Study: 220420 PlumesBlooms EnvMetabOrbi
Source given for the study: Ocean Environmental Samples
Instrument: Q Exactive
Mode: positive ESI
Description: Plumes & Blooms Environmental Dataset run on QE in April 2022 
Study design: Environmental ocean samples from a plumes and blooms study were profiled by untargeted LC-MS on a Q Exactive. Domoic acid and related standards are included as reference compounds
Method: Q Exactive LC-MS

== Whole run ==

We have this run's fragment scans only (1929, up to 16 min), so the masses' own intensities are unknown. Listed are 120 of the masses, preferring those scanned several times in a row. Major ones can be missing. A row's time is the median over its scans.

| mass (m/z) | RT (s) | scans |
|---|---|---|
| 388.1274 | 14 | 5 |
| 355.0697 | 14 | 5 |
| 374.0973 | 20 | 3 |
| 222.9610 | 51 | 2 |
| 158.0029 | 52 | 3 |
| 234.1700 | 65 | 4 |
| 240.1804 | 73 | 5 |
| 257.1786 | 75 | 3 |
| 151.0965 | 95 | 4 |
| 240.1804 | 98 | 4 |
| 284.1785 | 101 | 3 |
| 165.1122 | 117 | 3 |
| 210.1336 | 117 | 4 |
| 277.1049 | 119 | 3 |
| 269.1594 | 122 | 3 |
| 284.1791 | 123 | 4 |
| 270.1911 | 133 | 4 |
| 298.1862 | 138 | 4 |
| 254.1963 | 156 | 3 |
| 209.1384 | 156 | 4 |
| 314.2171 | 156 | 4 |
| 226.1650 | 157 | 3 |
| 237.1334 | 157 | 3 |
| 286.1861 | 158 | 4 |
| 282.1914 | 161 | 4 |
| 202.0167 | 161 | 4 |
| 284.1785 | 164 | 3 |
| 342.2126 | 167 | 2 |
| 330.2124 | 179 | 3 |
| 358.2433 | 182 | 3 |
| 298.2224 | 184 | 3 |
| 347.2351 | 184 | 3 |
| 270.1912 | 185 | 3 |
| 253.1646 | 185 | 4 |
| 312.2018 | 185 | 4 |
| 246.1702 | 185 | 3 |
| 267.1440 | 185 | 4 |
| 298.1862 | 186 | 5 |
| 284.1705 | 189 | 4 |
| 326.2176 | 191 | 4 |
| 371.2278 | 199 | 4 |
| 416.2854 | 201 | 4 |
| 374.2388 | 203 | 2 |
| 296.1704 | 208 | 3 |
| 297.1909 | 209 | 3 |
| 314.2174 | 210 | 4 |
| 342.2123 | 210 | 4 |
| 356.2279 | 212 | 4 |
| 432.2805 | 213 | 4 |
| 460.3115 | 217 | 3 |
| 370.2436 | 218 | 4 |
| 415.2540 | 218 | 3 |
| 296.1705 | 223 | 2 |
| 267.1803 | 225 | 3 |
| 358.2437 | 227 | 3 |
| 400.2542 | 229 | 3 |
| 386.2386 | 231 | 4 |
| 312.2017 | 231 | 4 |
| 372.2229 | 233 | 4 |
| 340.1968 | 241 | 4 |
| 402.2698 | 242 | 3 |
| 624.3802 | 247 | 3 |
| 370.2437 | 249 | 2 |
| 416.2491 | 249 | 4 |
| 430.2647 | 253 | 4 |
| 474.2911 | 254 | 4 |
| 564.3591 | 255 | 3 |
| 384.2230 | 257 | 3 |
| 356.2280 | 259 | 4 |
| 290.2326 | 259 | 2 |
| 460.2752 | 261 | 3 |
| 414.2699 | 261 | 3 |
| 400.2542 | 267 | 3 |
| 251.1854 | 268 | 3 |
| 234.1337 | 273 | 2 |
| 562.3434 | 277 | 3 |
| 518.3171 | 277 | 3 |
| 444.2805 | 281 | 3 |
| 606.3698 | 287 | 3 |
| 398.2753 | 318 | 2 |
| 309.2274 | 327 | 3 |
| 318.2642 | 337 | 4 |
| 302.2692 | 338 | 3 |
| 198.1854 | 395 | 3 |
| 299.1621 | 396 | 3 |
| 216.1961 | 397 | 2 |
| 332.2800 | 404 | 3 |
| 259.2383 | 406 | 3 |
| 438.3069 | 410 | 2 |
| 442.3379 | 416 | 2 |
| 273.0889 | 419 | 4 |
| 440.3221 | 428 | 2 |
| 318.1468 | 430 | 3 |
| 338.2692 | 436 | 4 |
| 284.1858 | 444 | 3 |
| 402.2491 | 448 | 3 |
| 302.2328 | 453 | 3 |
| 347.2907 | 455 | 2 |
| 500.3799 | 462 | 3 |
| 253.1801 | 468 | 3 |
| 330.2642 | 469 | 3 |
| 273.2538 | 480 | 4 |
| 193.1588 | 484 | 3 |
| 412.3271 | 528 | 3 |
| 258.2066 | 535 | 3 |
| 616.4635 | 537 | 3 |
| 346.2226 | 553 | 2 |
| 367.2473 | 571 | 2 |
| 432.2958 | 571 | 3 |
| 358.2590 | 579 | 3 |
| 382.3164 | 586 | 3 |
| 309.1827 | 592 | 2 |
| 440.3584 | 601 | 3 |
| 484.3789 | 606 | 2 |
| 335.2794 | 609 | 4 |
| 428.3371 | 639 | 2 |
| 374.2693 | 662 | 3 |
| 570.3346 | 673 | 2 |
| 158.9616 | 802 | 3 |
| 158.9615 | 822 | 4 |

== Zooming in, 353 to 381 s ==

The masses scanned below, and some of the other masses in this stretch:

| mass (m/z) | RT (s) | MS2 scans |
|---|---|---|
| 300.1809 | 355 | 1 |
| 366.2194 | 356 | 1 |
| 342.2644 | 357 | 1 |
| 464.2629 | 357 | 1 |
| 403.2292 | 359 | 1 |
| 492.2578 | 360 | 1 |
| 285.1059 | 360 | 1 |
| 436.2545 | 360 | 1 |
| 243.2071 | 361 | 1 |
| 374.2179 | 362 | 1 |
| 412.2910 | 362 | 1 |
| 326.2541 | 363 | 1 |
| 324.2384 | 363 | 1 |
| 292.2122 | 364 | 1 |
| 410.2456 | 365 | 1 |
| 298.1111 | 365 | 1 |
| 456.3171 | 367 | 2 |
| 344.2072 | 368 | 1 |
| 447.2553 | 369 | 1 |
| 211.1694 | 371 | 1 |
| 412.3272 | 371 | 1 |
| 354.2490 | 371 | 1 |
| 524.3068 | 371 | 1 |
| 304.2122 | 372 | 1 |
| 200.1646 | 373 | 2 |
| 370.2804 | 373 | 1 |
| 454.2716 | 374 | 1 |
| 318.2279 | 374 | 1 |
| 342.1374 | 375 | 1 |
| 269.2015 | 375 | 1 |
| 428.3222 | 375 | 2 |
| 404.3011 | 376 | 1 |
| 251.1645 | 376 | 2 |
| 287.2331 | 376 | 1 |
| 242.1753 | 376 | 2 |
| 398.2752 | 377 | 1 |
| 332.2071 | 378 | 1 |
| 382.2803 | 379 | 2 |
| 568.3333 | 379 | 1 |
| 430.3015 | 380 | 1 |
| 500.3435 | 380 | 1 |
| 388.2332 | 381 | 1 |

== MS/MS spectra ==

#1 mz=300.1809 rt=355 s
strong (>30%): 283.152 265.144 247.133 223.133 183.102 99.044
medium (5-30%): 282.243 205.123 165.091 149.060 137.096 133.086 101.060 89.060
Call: Likely formula C15H22O5 ([M+NH4]+, ion C15H26NO5+). (p = 0.97).
Fragment ions: 89.060: C4H9O2+ | 99.044: C5H7O2+ | 101.060: C5H9O2+ loss of C10H17NO3 | 137.096: C9H13O+ loss of C6H13NO4 | 149.060: C9H9O2+ | 165.091: C10H13O2+ loss of C5H13NO3 | 183.102: C10H15O3+ loss of C5H11NO2 | 205.123: C13H17O2+ | 223.133: C13H19O3+ loss of C2H7NO2 | 247.133: C15H19O3+ loss of 2 H2O + NH3 | 265.144: C15H21O4+ loss of H2O + NH3
Structure candidates for C15H22O5 [M+NH4]+, most likely first: 2,5,8,11,14-Pentadecanepentone, CC(=O)CCC(=O)CCC(=O)CCC(=O)CCC(C)=O 0.13 | not listed 0.87

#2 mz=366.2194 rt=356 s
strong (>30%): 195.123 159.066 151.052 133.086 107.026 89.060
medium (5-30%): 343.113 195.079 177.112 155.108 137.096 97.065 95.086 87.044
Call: Fragments with one fitting formula: 159.066 C7H11O4+, 137.096 C9H13O+, 97.065 C6H9O+, 95.086 C7H11+, 89.060 C4H9O2+, 87.044 C4H7O2+.

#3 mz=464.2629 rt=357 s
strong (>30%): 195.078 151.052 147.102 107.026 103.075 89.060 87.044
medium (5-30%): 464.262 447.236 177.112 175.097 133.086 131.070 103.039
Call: Fragments with one fitting formula: 147.102 C7H15O3+, 131.070 C6H11O3+, 103.075 C5H11O2+, 103.039 C4H7O3+, 89.060 C4H9O2+, 87.044 C4H7O2+.

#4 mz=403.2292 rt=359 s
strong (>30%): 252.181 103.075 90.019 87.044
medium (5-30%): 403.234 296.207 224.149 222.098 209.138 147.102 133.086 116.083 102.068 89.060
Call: Fragments with one fitting formula: 147.102 C7H15O3+, 103.075 C5H11O2+, 89.060 C4H9O2+, 87.044 C4H7O2+.

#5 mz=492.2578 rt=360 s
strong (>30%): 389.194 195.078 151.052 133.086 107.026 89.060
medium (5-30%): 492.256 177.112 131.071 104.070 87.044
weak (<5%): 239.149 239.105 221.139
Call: Fragments with one fitting formula: 131.071 C6H11O3+, 104.070 C4H10NO2+, 89.060 C4H9O2+, 87.044 C4H7O2+.

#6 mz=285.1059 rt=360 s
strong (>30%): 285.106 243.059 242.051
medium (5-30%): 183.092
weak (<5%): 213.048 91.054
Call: Tentative composition C16H17N2OS+. (p = 0.56).
Fragment ions: 91.054: C7H7+ loss of C9H10N2OS | 183.092: C12H11N2+ loss of C4H6OS | 242.051: C13H10N2OS+• | 243.059: C13H11N2OS+ loss of C3H6 | 285.106: C16H17N2OS+ precursor

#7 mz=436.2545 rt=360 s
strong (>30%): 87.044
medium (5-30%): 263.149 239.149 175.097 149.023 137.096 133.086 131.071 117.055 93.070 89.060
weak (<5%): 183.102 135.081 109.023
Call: Candidate ion formulas, none certain: C20H38NO9+, score 0.87. Top candidate: [M+NH4]+ of C20H34O9. Assuming C20H38NO9+: assigned ions: 263.149 C12H23O6+, 239.149 C10H23O6+, 175.097 C8H15O4+, 149.023 C8H5O3+, 137.096 C9H13O+, 135.081 C9H11O+, 131.071 C6H11O3+, 117.055 C5H9O3+, 93.070 C7H9+, 89.060 C4H9O2+, 87.044 C4H7O2+.

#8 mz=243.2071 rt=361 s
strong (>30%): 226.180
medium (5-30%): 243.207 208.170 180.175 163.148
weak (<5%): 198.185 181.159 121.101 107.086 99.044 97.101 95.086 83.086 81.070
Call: Likely formula C13H26N2O2 ([M+H]+, ion C13H27N2O2+). (p = 0.90). Class: Fatty Acyls.
Fragment ions: 81.070: C6H9+ loss of C7H18N2O2 | 163.148: C12H19+ | 180.175: C12H22N+ loss of CH5NO2 | 198.185: C12H24NO+ loss of CH3NO | 208.170: C13H22NO+ loss of H2O + NH3 | 226.180: C13H24NO2+ loss of NH3 | 243.207: C13H27N2O2+ precursor
Structure candidates for C13H26N2O2 [M+H]+, most likely first: tridecanediamide, NC(=O)CCCCCCCCCCCC(N)=O 0.39 | not listed 0.61

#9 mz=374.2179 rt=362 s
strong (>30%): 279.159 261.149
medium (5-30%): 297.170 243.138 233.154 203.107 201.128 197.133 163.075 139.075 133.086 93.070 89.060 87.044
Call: Likely formula C18H28O7 ([M+NH4]+, ion C18H32NO7+). (p = 0.97).
Fragment ions: 87.044: C4H7O2+ | 89.060: C4H9O2+ | 93.070: C7H9+ | 139.075: C8H11O2+ | 163.075: C10H11O2+ | 197.133: C15H17+ | 201.128: C14H17O+ | 203.107: C13H15O2+ | 233.154: C15H21O2+ | 243.138: C16H19O2+ | 261.149: C16H21O3+ | 279.159: C16H23O4+ | 297.170: C16H25O5+ loss of C2H7NO2

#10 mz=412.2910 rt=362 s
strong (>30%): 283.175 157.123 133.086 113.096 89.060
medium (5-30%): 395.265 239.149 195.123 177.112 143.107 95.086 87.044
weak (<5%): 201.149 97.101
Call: Likely formula C19H38O8 ([M+NH4]+, ion C19H42NO8+). (p = 0.99). Class: Organooxygen compounds.
Fragment ions: 87.044: C4H7O2+ | 89.060: C4H9O2+ | 95.086: C7H11+ | 97.101: C7H13+ | 113.096: C7H13O+ | 143.107: C8H15O2+ | 157.123: C9H17O2+ | 177.112: C8H17O4+ | 195.123: C8H19O5+ | 201.149: C11H21O3+ | 239.149: C10H23O6+ loss of C9H19NO2 | 283.175: C12H27O7+ loss of C7H15NO | 395.265: C19H39O8+ loss of NH3

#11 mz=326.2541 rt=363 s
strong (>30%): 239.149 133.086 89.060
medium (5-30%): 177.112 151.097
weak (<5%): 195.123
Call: Tentative composition C15H36NO6+. (p = 0.78).
Fragment ions: 89.060: C4H9O2+ | 151.097: C6H15O4+ loss of C9H21NO2 | 177.112: C8H17O4+ | 195.123: C8H19O5+ loss of C7H17NO | 239.149: C10H23O6+ loss of C5H13N
Structure candidates for C15H32O6 [M+NH4]+, most likely first: 2-[2-[2-[2-(2-pentoxyethoxy)ethoxy]ethoxy]ethoxy]ethanol, CCCCCOCCOCCOCCOCCOCCO 0.16 | not listed 0.84

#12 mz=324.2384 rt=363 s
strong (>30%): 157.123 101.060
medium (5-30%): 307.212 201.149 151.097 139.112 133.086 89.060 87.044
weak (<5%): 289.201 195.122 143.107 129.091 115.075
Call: Likely formula C15H30O6 ([M+NH4]+, ion C15H34NO6+). (p = 0.99).
Fragment ions: 87.044: C4H7O2+ | 89.060: C4H9O2+ | 101.060: C5H9O2+ | 139.112: C9H15O+ | 151.097: C6H15O4+ loss of C9H19NO2 | 157.123: C9H17O2+ | 307.212: C15H31O6+ loss of NH3

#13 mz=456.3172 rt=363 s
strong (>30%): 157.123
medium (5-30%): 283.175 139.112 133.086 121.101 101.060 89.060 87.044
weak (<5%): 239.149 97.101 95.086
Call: Likely formula C21H42O9 ([M+NH4]+, ion C21H46NO9+). (p = 0.93).
Fragment ions: 87.044: C4H7O2+ | 89.060: C4H9O2+ | 97.101: C7H13+ | 101.060: C5H9O2+ | 121.101: C9H13+ | 139.112: C9H15O+ | 157.123: C9H17O2+ | 239.149: C10H23O6+ | 283.175: C12H27O7+ loss of C9H19NO2
Structure candidates for C21H42O9 [M+NH4]+, most likely first: CCCCCCC(=O)OCCOCCOCCOCCOCCOCCOCCO 0.50 | not listed 0.50

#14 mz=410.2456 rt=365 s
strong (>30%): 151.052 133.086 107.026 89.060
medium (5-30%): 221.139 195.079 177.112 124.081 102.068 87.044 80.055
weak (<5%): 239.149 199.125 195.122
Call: Fragments with one fitting formula: 89.060 C4H9O2+, 87.044 C4H7O2+.

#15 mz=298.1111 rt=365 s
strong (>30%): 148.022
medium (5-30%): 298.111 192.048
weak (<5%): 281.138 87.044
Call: Likely formula C14H19NO4S ([M+H]+, ion C14H20NO4S+). (p = 0.85).
Fragment ions: 148.022: C8H6NS+ loss of C6H14O4 | 192.048: C10H10NOS+ loss of C4H10O3 | 298.111: C14H20NO4S+ precursor
Structure candidates for C14H19NO4S [M+H]+, most likely first: OCCOCCOCCOCc1nc2ccccc2s1 (in silico) 0.22 | not listed 0.78

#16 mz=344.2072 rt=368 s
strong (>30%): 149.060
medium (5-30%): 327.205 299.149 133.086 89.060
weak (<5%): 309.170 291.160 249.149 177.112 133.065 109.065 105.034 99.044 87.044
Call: Tentative composition C17H30NO6+. (p = 0.89).
Fragment ions: 89.060: C4H9O2+ | 105.034: C7H5O+ | 149.060: C9H9O2+ | 299.149: C15H23O6+ loss of C2H7N | 309.170: C17H25O5+ loss of H2O + NH3

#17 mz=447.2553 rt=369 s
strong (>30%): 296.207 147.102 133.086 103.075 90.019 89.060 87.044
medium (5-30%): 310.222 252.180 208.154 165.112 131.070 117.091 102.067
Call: Fragments with one fitting formula: 165.112 C7H17O4+, 147.102 C7H15O3+, 131.070 C6H11O3+, 117.091 C6H13O2+, 103.075 C5H11O2+, 89.060 C4H9O2+, 87.044 C4H7O2+.

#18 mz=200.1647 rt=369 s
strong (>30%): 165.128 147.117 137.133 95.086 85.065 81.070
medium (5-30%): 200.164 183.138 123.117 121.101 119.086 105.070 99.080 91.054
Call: The ion is C11H22NO2+. (p = 0.96).
Fragment ions: 81.070: C6H9+ loss of C5H13NO2 | 85.065: C5H9O+ loss of C6H13NO | 91.054: C7H7+ | 95.086: C7H11+ loss of C4H11NO2 | 99.080: C6H11O+ loss of C5H11NO | 105.070: C8H9+ | 119.086: C9H11+ | 121.101: C9H13+ | 123.117: C9H15+ loss of C2H7NO2 | 137.133: C10H17+ loss of CH5NO2 | 147.117: C11H15+ loss of 2 H2O + NH3 | 165.128: C11H17O+ loss of H2O + NH3 | 183.138: C11H19O2+ loss of NH3 | 200.164: C11H22NO2+ precursor

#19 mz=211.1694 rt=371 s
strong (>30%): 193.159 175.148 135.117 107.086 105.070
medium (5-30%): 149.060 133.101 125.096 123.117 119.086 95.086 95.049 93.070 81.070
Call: Likely formula C13H22O2 ([M+H]+, ion C13H23O2+). (p = 0.91).
Fragment ions: 81.070: C6H9+ loss of C7H14O2 | 93.070: C7H9+ loss of C6H14O2 | 95.049: C6H7O+ loss of C7H16O | 95.086: C7H11+ loss of C6H12O2 | 105.070: C8H9+ | 107.086: C8H11+ loss of C5H12O2 | 123.117: C9H15+ loss of C4H8O2 | 125.096: C8H13O+ loss of C5H10O | 135.117: C10H15+ loss of C3H8O2 | 175.148: C13H19+ loss of 2 H2O | 193.159: C13H21O+ loss of H2O

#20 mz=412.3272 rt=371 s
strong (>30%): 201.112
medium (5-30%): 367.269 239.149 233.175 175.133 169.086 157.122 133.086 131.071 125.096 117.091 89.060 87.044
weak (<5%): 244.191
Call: Tentative composition C20H46NO7+. The call may need more than this one scan. (p = 0.51).
Fragment ions: 87.044: C4H7O2+ | 89.060: C4H9O2+ | 117.091: C6H13O2+ | 125.096: C8H13O+ | 131.071: C6H11O3+ | 157.122: C9H17O2+ | 169.086: C9H13O3+ | 175.133: C9H19O3+ | 201.112: C10H17O4+ | 239.149: C10H23O6+ loss of C10H23NO | 367.269: C18H39O7+ loss of C2H7N

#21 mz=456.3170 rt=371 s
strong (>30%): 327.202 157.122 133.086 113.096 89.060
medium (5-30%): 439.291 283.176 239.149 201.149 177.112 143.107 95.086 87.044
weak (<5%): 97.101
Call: Likely formula C21H42O9 ([M+NH4]+, ion C21H46NO9+). (p = 0.99). Class: Organooxygen compounds.
Fragment ions: 87.044: C4H7O2+ | 89.060: C4H9O2+ | 95.086: C7H11+ | 97.101: C7H13+ | 113.096: C7H13O+ | 143.107: C8H15O2+ | 157.122: C9H17O2+ | 177.112: C8H17O4+ | 201.149: C11H21O3+ | 239.149: C10H23O6+ | 283.176: C12H27O7+ loss of C9H19NO2 | 327.202: C14H31O8+ loss of C7H15NO | 439.291: C21H43O9+ loss of NH3

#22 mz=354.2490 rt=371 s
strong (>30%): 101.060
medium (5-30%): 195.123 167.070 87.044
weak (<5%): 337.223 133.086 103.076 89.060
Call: Likely formula C16H32O7 ([M+NH4]+, ion C16H36NO7+). (p = 0.96).
Fragment ions: 87.044: C4H7O2+ | 101.060: C5H9O2+ | 167.070: C9H11O3+ | 195.123: C8H19O5+ loss of C8H17NO2

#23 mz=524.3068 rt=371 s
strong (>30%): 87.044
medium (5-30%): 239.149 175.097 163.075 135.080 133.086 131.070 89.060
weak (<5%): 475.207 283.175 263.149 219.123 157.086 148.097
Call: Tentative composition C24H46NO11+. (p = 0.70).
Fragment ions: 87.044: C4H7O2+ | 89.060: C4H9O2+ | 131.070: C6H11O3+ | 135.080: C9H11O+ | 163.075: C10H11O2+ | 175.097: C8H15O4+ | 239.149: C10H23O6+ | 263.149: C12H23O6+

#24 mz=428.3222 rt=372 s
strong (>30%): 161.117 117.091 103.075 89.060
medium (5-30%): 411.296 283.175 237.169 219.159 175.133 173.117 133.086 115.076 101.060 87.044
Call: Likely formula C20H42O8 ([M+NH4]+, ion C20H46NO8+). (p = 0.97).
Fragment ions: 87.044: C4H7O2+ | 89.060: C4H9O2+ | 101.060: C5H9O2+ | 103.075: C5H11O2+ | 115.076: C6H11O2+ | 117.091: C6H13O2+ | 161.117: C8H17O3+ | 173.117: C9H17O3+ | 175.133: C9H19O3+ | 219.159: C11H23O4+ | 237.169: C11H25O5+ loss of C9H21NO3 | 283.175: C12H27O7+ loss of C8H19NO | 411.296: C20H43O8+ loss of NH3

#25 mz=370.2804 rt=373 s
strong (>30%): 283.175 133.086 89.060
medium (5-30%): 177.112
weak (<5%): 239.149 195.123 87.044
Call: Tentative composition C17H40NO7+. (p = 0.65).
Fragment ions: 89.060: C4H9O2+ | 177.112: C8H17O4+ | 195.123: C8H19O5+ loss of C9H21NO2 | 239.149: C10H23O6+ loss of C7H17NO | 283.175: C12H27O7+ loss of C5H13N

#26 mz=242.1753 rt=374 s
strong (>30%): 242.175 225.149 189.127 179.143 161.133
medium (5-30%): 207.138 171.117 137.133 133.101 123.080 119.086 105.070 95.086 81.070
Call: The ion is C13H24NO3+. (p = 0.99).
Fragment ions: 81.070: C6H9+ loss of C7H15NO3 | 95.086: C7H11+ loss of C6H13NO3 | 105.070: C8H9+ | 119.086: C9H11+ | 123.080: C8H11O+ loss of C5H13NO2 | 137.133: C10H17+ loss of C3H7NO3 | 161.133: C12H17+ | 171.117: C13H15+ | 179.143: C12H19O+ loss of CH5NO2 | 189.127: C13H17O+ loss of 2 H2O + NH3 | 207.138: C13H19O2+ loss of H2O + NH3 | 225.149: C13H21O3+ loss of NH3 | 242.175: C13H24NO3+ precursor

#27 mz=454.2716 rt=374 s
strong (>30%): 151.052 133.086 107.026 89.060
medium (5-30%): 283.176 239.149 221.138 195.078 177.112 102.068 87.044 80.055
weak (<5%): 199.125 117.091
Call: Candidate ion formulas, none certain: C24H41NO5P+, score 0.23. Fragments with one fitting formula: 89.060 C4H9O2+, 87.044 C4H7O2+.

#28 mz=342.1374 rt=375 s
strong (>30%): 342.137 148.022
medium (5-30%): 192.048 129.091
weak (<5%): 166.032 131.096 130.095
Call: Candidate ion formulas, none certain: C16H24NO5S+, score 0.79. Assuming C16H24NO5S+: fragment formulas: 192.048 C10H10NOS+, 148.022 C8H6NS+, 129.091 C7H13O2+.

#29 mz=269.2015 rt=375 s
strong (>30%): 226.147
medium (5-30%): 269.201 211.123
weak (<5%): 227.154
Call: Likely formula C18H24N2 ([M+H]+, ion C18H25N2+). (p = 1.00).
Fragment ions: 211.123: C14H15N2+ loss of C4H10 | 226.147: C15H18N2+• | 269.201: C18H25N2+ precursor
Structure candidates for C18H24N2 [M+H]+, most likely first: 4-N-phenyl-1-N,4-N-di(propan-2-yl)benzene-1,4-diamine, CC(C)Nc1ccc(N(c2ccccc2)C(C)C)cc1 0.22 | N-propan-2-yl-4-[4-(propan-2-ylamino)phenyl]aniline, CC(C)Nc1ccc(-c2ccc(NC(C)C)cc2)cc1 0.03 | not listed 0.75

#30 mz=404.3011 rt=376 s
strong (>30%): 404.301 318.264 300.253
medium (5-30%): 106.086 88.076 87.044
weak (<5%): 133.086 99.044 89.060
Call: The ion is best explained as C21H42NO6+.
Fragment ions: 87.044: C4H7O2+ | 300.253: C17H34NO3+ loss of C4H8O3 | 318.264: C17H36NO4+ loss of C4H6O2 | 404.301: C21H42NO6+ precursor

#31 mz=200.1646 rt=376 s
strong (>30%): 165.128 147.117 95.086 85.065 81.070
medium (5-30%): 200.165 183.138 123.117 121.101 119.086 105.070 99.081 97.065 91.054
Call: The ion is C11H22NO2+. (p = 0.96).
Fragment ions: 81.070: C6H9+ loss of C5H13NO2 | 85.065: C5H9O+ loss of C6H13NO | 91.054: C7H7+ | 95.086: C7H11+ loss of C4H11NO2 | 97.065: C6H9O+ loss of C5H13NO | 99.081: C6H11O+ loss of C5H11NO | 105.070: C8H9+ | 119.086: C9H11+ | 121.101: C9H13+ | 123.117: C9H15+ loss of C2H7NO2 | 147.117: C11H15+ loss of 2 H2O + NH3 | 165.128: C11H17O+ loss of H2O + NH3 | 183.138: C11H19O2+ loss of NH3 | 200.165: C11H22NO2+ precursor

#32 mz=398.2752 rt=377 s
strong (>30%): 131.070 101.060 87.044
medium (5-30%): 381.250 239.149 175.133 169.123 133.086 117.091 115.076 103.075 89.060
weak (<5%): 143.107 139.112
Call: Likely formula C18H36O8 ([M+NH4]+, ion C18H40NO8+). (p = 0.96).
Fragment ions: 87.044: C4H7O2+ | 89.060: C4H9O2+ | 101.060: C5H9O2+ | 103.075: C5H11O2+ | 115.076: C6H11O2+ | 117.091: C6H13O2+ | 131.070: C6H11O3+ | 139.112: C9H15O+ | 143.107: C8H15O2+ | 169.123: C10H17O2+ | 175.133: C9H19O3+ | 239.149: C10H23O6+ loss of C8H17NO2 | 381.250: C18H37O8+ loss of NH3

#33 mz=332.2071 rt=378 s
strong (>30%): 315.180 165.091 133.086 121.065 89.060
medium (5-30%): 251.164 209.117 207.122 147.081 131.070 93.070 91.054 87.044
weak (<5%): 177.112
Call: Likely 2-[2-[2-[2-(2-phenoxyethoxy)ethoxy]ethoxy]ethoxy]ethanol, OCCOCCOCCOCCOCCOc1ccccc1 (C16H26O6, [M+NH4]+). (p = 0.76).
Fragment ions: 87.044: C4H7O2+ | 89.060: C4H9O2+ (piece *CCOCCO) | 91.054: C7H7+ | 93.070: C7H9+ | 121.065: C8H9O+ (piece *CCOc1ccccc1) | 131.070: C6H11O3+ | 147.081: C10H11O+ | 165.091: C10H13O2+ (piece *CCOCCOc1ccccc1) | 177.112: C8H17O4+ (piece *CCOCCOCCOCCO) | 207.122: C9H19O5+ (piece *COCCOCCOCCOCCO) | 251.164: C15H23O3+ | 315.180: C16H27O6+ loss of NH3
Structure candidates for C16H26O6 [M+NH4]+, most likely first: 2-[2-[2-[2-(2-phenoxyethoxy)ethoxy]ethoxy]ethoxy]ethanol, OCCOCCOCCOCCOCCOc1ccccc1 0.76 | not listed 0.24

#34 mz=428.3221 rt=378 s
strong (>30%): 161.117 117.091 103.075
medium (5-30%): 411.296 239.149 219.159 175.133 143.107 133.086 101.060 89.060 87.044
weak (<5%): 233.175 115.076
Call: Likely formula C20H42O8 ([M+NH4]+, ion C20H46NO8+). (p = 0.97).
Fragment ions: 87.044: C4H7O2+ | 89.060: C4H9O2+ | 101.060: C5H9O2+ | 103.075: C5H11O2+ | 115.076: C6H11O2+ | 117.091: C6H13O2+ | 143.107: C8H15O2+ | 161.117: C8H17O3+ | 175.133: C9H19O3+ | 219.159: C11H23O4+ | 233.175: C12H25O4+ | 239.149: C10H23O6+ loss of C10H23NO2 | 411.296: C20H43O8+ loss of NH3

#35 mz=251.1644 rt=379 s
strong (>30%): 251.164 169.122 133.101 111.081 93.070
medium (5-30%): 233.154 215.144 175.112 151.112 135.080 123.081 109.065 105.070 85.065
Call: The ion is C15H23O3+. (p = 1.00).
Fragment ions: 85.065: C5H9O+ loss of C10H14O2 | 93.070: C7H9+ loss of C8H14O3 | 105.070: C8H9+ loss of C7H14O3 | 109.065: C7H9O+ loss of C8H14O2 | 111.081: C7H11O+ loss of C8H12O2 | 123.081: C8H11O+ loss of C7H12O2 | 135.080: C9H11O+ loss of C6H12O2 | 151.112: C10H15O+ loss of C5H8O2 | 169.122: C10H17O2+ loss of C5H6O | 175.112: C12H15O+ loss of C3H8O2 | 215.144: C15H19O+ loss of 2 H2O | 233.154: C15H21O2+ loss of H2O | 251.164: C15H23O3+ precursor

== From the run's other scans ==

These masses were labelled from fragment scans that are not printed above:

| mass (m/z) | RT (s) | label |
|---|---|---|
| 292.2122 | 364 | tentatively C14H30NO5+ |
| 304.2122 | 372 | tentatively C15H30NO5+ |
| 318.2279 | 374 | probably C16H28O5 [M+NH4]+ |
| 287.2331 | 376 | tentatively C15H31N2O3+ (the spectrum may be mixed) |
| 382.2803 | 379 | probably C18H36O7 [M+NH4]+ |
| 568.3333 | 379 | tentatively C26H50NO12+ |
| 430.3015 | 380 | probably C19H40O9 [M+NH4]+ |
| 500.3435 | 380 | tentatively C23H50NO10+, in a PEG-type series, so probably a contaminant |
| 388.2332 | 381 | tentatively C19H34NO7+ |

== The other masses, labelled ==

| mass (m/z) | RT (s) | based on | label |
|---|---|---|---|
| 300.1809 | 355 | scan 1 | probably C15H22O5 [M+NH4]+ |
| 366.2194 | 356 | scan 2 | unknown |
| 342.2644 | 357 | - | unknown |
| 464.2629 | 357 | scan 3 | unknown |
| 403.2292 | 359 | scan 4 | unknown |
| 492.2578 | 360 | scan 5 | unknown |
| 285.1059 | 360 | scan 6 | tentatively C16H17N2OS+ |
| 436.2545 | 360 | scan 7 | unknown |
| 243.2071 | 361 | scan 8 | probably C13H26N2O2 [M+H]+ |
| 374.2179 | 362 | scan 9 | probably C18H28O7 [M+NH4]+ |
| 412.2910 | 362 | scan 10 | probably C19H38O8 [M+NH4]+, in a PEG-type series, so probably a contaminant |
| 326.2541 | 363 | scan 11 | tentatively C15H36NO6+ |
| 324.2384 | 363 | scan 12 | probably C15H30O6 [M+NH4]+, in a PEG-type series, so probably a contaminant |
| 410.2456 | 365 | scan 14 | unknown |
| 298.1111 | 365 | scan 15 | probably C14H19NO4S [M+H]+ |
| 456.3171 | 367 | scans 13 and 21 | probably C21H42O9 [M+NH4]+, in a PEG-type series, so probably a contaminant |
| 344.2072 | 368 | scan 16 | tentatively C17H30NO6+ |
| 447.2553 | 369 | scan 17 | unknown |
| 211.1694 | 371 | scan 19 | probably C13H22O2 [M+H]+ |
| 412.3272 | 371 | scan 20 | tentatively C20H46NO7+ |
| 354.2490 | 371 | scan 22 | probably C16H32O7 [M+NH4]+ |
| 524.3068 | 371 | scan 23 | tentatively C24H46NO11+ |
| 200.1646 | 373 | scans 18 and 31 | C11H22NO2+ |
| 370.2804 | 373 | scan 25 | tentatively C17H40NO7+ |
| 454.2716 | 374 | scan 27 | unknown |
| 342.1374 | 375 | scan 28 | unknown |
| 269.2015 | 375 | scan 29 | probably C18H24N2 [M+H]+ |
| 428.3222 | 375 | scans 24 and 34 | probably C20H42O8 [M+NH4]+ |
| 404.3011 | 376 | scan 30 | C21H42NO6+ |
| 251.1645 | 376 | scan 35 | C15H23O3+ |
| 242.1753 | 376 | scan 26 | C13H24NO3+ |
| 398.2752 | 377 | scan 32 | probably C18H36O8 [M+NH4]+ |
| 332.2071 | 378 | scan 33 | likely 2-[2-[2-[2-(2-phenoxyethoxy)ethoxy]ethoxy]ethoxy]ethanol, C16H26O6 [M+NH4]+, usually a lab contaminant |